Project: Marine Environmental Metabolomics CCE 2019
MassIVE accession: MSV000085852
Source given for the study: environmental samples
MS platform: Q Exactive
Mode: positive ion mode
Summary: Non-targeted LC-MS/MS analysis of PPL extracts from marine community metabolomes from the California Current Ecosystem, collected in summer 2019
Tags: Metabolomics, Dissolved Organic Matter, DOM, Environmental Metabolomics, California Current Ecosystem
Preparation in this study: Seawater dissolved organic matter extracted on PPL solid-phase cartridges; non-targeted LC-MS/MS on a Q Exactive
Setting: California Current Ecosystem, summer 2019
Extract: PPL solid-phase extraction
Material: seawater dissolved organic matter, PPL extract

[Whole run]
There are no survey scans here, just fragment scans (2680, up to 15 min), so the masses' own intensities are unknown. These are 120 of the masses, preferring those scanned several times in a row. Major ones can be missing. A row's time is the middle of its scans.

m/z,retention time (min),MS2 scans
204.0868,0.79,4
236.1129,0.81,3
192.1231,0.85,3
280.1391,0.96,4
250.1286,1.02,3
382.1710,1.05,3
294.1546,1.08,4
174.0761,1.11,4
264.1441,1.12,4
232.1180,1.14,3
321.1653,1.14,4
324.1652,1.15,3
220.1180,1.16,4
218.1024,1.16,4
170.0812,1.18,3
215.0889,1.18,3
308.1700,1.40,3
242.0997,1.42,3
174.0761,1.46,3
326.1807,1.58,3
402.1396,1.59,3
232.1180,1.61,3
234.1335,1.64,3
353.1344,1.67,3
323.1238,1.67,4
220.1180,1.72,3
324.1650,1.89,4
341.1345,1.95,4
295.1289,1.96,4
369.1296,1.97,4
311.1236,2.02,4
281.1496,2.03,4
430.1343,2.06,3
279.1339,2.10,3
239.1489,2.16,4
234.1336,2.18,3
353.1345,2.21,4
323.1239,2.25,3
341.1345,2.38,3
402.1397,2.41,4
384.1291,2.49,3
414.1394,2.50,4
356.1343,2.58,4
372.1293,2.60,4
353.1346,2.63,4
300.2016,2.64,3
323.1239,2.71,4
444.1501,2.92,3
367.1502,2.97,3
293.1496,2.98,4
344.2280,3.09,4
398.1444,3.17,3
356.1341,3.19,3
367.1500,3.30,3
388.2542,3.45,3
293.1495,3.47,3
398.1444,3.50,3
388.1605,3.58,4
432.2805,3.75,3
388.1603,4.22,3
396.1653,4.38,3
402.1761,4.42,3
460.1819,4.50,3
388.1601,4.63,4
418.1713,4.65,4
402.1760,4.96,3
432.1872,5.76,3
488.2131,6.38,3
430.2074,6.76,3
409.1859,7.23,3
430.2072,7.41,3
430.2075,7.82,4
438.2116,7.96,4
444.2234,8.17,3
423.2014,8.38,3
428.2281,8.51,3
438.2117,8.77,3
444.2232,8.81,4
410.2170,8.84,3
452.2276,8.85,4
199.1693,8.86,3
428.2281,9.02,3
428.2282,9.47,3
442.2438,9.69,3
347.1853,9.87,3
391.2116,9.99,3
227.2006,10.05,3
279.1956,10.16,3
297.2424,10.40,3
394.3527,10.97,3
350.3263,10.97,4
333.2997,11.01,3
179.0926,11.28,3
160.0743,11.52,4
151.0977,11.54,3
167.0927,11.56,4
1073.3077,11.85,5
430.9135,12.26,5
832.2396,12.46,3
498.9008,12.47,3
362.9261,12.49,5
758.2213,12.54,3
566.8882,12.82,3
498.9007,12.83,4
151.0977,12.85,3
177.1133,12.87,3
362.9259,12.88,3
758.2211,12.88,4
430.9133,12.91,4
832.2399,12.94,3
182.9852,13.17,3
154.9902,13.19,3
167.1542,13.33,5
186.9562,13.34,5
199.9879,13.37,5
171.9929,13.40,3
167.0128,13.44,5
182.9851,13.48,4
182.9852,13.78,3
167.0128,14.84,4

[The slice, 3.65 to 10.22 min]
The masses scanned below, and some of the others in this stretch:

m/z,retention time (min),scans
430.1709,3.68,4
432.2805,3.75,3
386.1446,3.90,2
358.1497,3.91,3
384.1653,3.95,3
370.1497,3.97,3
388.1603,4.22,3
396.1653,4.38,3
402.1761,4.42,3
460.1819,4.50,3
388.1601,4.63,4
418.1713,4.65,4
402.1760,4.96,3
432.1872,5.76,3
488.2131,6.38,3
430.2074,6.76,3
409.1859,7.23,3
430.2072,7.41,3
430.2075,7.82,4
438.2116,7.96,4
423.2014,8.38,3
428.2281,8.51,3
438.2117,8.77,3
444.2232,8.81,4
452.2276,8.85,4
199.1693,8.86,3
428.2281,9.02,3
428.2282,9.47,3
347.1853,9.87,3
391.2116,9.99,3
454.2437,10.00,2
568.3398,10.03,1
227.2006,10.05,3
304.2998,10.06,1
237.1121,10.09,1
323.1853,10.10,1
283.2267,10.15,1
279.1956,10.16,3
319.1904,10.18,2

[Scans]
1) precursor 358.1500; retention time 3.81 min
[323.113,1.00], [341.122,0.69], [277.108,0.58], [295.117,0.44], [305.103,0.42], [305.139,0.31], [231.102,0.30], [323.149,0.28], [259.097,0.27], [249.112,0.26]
Likely formula C16H20O8 ([M+NH4]+, ion C16H24NO8+). Estimated probability 0.96.
Peaks: 323.113 C16H19O7+ (loss of H2O + NH3); 305.103 C16H17O6+ (loss of 2 H2O + NH3); 277.108 C15H17O5+; 259.097 C15H15O4+; 231.102 C14H15O3+

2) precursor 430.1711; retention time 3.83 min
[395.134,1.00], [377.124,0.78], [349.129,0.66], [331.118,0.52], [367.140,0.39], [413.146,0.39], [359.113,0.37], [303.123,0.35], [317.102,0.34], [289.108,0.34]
Likely formula C19H24O10 ([M+NH4]+, ion C19H28NO10+). Estimated probability 0.96.
Peaks: 413.146 C19H25O10+ (loss of NH3); 395.134 C19H23O9+ (loss of H2O + NH3); 377.124 C19H21O8+ (loss of 2 H2O + NH3); 367.140 C18H23O8+ (loss of CH5NO2); 359.113 C19H19O7+; 349.129 C18H21O7+; 331.118 C18H19O6+; 317.102 C17H17O6+; 303.123 C17H19O5+; 289.108 C16H17O5+

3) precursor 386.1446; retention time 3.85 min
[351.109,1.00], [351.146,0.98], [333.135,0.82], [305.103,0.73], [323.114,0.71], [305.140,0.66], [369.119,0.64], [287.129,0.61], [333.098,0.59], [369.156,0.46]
Composition C17H24NO9+; not identified further. Estimated probability 1.00.
Peaks: 369.119 C17H21O9+ (loss of NH3); 351.109 C17H19O8+ (loss of H2O + NH3); 333.098 C17H17O7+ (loss of 2 H2O + NH3); 323.114 C16H19O7+ (loss of CH5NO2); 305.103 C16H17O6+

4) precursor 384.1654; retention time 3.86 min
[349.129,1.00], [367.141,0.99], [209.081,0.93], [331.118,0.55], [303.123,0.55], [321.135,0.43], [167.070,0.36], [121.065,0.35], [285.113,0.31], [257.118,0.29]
Composition C18H26NO8+; not identified further. Estimated probability 1.00.
Peaks: 367.141 C18H23O8+ (loss of NH3); 349.129 C18H21O7+ (loss of H2O + NH3); 331.118 C18H19O6+ (loss of 2 H2O + NH3); 321.135 C17H21O6+ (loss of CH5NO2); 303.123 C17H19O5+; 285.113 C17H17O4+; 257.118 C16H17O3+; 209.081 C11H13O4+ (loss of C7H13NO4); 167.070 C9H11O3+; 121.065 C8H9O+

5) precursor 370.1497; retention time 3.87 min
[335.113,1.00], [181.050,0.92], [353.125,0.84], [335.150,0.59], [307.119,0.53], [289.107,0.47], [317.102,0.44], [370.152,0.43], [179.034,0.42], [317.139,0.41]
Composition C17H24NO8+; not identified further. Estimated probability 0.99.
Peaks: 370.152 C17H24NO8+ (precursor); 353.125 C17H21O8+ (loss of NH3); 335.113 C17H19O7+ (loss of H2O + NH3); 317.102 C17H17O6+ (loss of 2 H2O + NH3); 307.119 C16H19O6+ (loss of CH5NO2); 181.050 C9H9O4+ (loss of C8H15NO4); 179.034 C9H7O4+ (loss of C8H17NO4)

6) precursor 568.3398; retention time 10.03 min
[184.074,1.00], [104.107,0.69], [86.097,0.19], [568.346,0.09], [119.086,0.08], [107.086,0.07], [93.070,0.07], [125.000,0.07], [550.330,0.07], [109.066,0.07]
Level 3: LPC 22:6 | C30H50NO7P | [M+H]+.
Peaks: 568.346 C30H51NO7P+ (precursor); 550.330 C30H49NO6P+ (loss of H2O); 184.074 C5H15NO4P+; 125.000 C2H6O4P+; 119.086 C9H11+; 109.066 C7H9O+; 107.086 C8H11+; 104.107 C5H14NO+; 93.070 C7H9+; 86.097 C5H12N+

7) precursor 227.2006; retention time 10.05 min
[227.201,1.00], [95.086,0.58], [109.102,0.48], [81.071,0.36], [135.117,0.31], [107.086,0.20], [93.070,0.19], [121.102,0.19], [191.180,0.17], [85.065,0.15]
Composition C14H27O2+; not identified further. Estimated probability 1.00.
Peaks: 227.201 C14H27O2+ (precursor); 191.180 C14H23+ (loss of 2 H2O); 121.102 C9H13+; 109.102 C8H13+ (loss of C6H14O2); 107.086 C8H11+; 95.086 C7H11+ (loss of C7H16O2); 93.070 C7H9+; 85.065 C5H9O+ (loss of C9H18O); 81.071 C6H9+ (loss of C8H18O2)

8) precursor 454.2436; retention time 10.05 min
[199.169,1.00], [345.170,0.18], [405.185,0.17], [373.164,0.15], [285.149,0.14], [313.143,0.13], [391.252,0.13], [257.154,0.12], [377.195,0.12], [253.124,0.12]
Likely formula C23H32O8 ([M+NH4]+, ion C23H36NO8+). Estimated probability 0.95.
Peaks: 345.170 C20H25O5+; 257.154 C17H21O2+ (loss of C6H15NO6); 199.169 C12H23O2+

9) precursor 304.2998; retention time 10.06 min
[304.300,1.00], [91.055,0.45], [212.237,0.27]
Benzododecinium, CCCCCCCCCCCC[N+](C)(C)Cc1ccccc1 or a close isomer (C21H38N, [M]+). Estimated probability 0.97. Class: Benzene and substituted derivatives.
Peaks: 304.300 C21H38N+ (precursor); 212.237 C14H30N+ (loss of C7H8); 91.055 C7H7+

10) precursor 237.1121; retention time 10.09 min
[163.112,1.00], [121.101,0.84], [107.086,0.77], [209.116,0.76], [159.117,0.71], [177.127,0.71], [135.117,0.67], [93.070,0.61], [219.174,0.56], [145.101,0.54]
Composition C13H17O4+; not identified further. Estimated probability 1.00.
Peaks: 163.112 C11H15O+ (loss of C2H2O3); 159.117 C12H15+ (loss of CH2O4); 145.101 C11H13+ (loss of C2H4O4); 135.117 C10H15+ (loss of C3H2O4); 121.101 C9H13+ (loss of C4H4O4); 107.086 C8H11+ (loss of C5H6O4); 93.070 C7H9+ (loss of C6H8O4)

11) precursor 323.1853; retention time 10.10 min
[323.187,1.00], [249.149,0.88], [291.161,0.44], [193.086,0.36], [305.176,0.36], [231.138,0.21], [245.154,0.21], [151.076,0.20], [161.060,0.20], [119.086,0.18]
Composition C18H27O5+; not identified further. Estimated probability 0.99.
Peaks: 323.187 C18H27O5+ (precursor); 305.176 C18H25O4+ (loss of H2O); 291.161 C17H23O4+ (loss of CH4O); 249.149 C15H21O3+ (loss of C3H6O2); 245.154 C16H21O2+ (loss of C2H6O3); 231.138 C15H19O2+ (loss of C3H8O3); 193.086 C11H13O3+ (loss of C7H14O2); 161.060 C10H9O2+ (loss of C8H18O3); 151.076 C9H11O2+ (loss of C9H16O3); 119.086 C9H11+

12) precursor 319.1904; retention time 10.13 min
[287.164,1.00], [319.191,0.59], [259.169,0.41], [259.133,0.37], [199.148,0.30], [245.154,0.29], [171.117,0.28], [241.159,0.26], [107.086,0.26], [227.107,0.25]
Composition C19H27O4+; not identified further. Estimated probability 1.00.
Peaks: 319.191 C19H27O4+ (precursor); 287.164 C18H23O3+ (loss of CH4O); 259.169 C17H23O2+ (loss of C2H4O2); 259.133 C16H19O3+ (loss of C3H8O); 245.154 C16H21O2+ (loss of C3H6O2); 241.159 C17H21O+ (loss of C2H6O3); 199.148 C15H19+ (loss of C4H8O4); 171.117 C13H15+ (loss of C6H12O4); 107.086 C8H11+

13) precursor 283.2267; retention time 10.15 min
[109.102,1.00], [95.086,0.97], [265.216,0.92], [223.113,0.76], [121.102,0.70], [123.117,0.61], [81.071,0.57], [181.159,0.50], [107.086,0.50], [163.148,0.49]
Composition C17H31O3+; not identified further. Estimated probability 0.97.
Peaks: 265.216 C17H29O2+ (loss of H2O); 181.159 C12H21O+ (loss of C5H10O2); 163.148 C12H19+ (loss of C5H12O3); 123.117 C9H15+ (loss of C8H16O3); 121.102 C9H13+ (loss of C8H18O3); 109.102 C8H13+ (loss of C9H18O3); 107.086 C8H11+ (loss of C9H20O3); 95.086 C7H11+ (loss of C10H20O3); 81.071 C6H9+

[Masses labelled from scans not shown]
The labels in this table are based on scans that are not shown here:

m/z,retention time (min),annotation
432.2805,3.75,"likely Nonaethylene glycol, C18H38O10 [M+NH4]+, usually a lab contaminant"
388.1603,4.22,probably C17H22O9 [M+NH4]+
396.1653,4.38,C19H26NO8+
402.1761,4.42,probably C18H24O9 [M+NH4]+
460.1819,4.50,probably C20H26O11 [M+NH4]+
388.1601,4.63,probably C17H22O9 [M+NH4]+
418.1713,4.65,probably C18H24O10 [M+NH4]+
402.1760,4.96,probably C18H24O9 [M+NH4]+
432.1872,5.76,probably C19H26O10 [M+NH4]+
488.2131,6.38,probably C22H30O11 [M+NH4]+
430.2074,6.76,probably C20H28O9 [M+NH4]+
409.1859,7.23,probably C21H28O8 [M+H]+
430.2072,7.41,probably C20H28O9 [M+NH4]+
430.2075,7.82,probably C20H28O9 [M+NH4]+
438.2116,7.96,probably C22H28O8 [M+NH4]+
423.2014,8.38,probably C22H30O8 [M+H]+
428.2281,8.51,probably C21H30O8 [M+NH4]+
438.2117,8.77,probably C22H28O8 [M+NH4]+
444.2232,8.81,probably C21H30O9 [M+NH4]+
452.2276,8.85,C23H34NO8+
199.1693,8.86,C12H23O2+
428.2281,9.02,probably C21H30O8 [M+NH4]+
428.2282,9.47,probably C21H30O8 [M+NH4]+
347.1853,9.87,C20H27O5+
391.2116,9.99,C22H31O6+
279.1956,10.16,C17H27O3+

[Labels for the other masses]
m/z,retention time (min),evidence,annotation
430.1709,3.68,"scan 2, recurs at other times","probably C19H24O10 [M+NH4]+ (perhaps background, or a peak's tail)"
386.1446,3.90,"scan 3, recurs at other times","C17H24NO9+ (perhaps background, or a peak's tail)"
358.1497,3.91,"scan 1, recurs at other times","probably C16H20O8 [M+NH4]+ (perhaps background, or a peak's tail)"
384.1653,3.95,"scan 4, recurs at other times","C18H26NO8+ (perhaps background, or a peak's tail)"
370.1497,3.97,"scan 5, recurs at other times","C17H24NO8+ (perhaps background, or a peak's tail)"
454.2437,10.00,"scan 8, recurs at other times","probably C23H32O8 [M+NH4]+ (perhaps background, or a peak's tail)"
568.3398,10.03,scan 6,"LPC 22:6, C30H50NO7P [M+H]+"
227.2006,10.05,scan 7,C14H27O2+
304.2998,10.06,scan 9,"Benzododecinium or an isomer, C21H38N [M]+, usually a lab contaminant"
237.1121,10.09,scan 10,C13H17O4+
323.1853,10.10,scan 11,C18H27O5+
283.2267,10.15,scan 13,C17H31O3+
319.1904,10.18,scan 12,C19H27O4+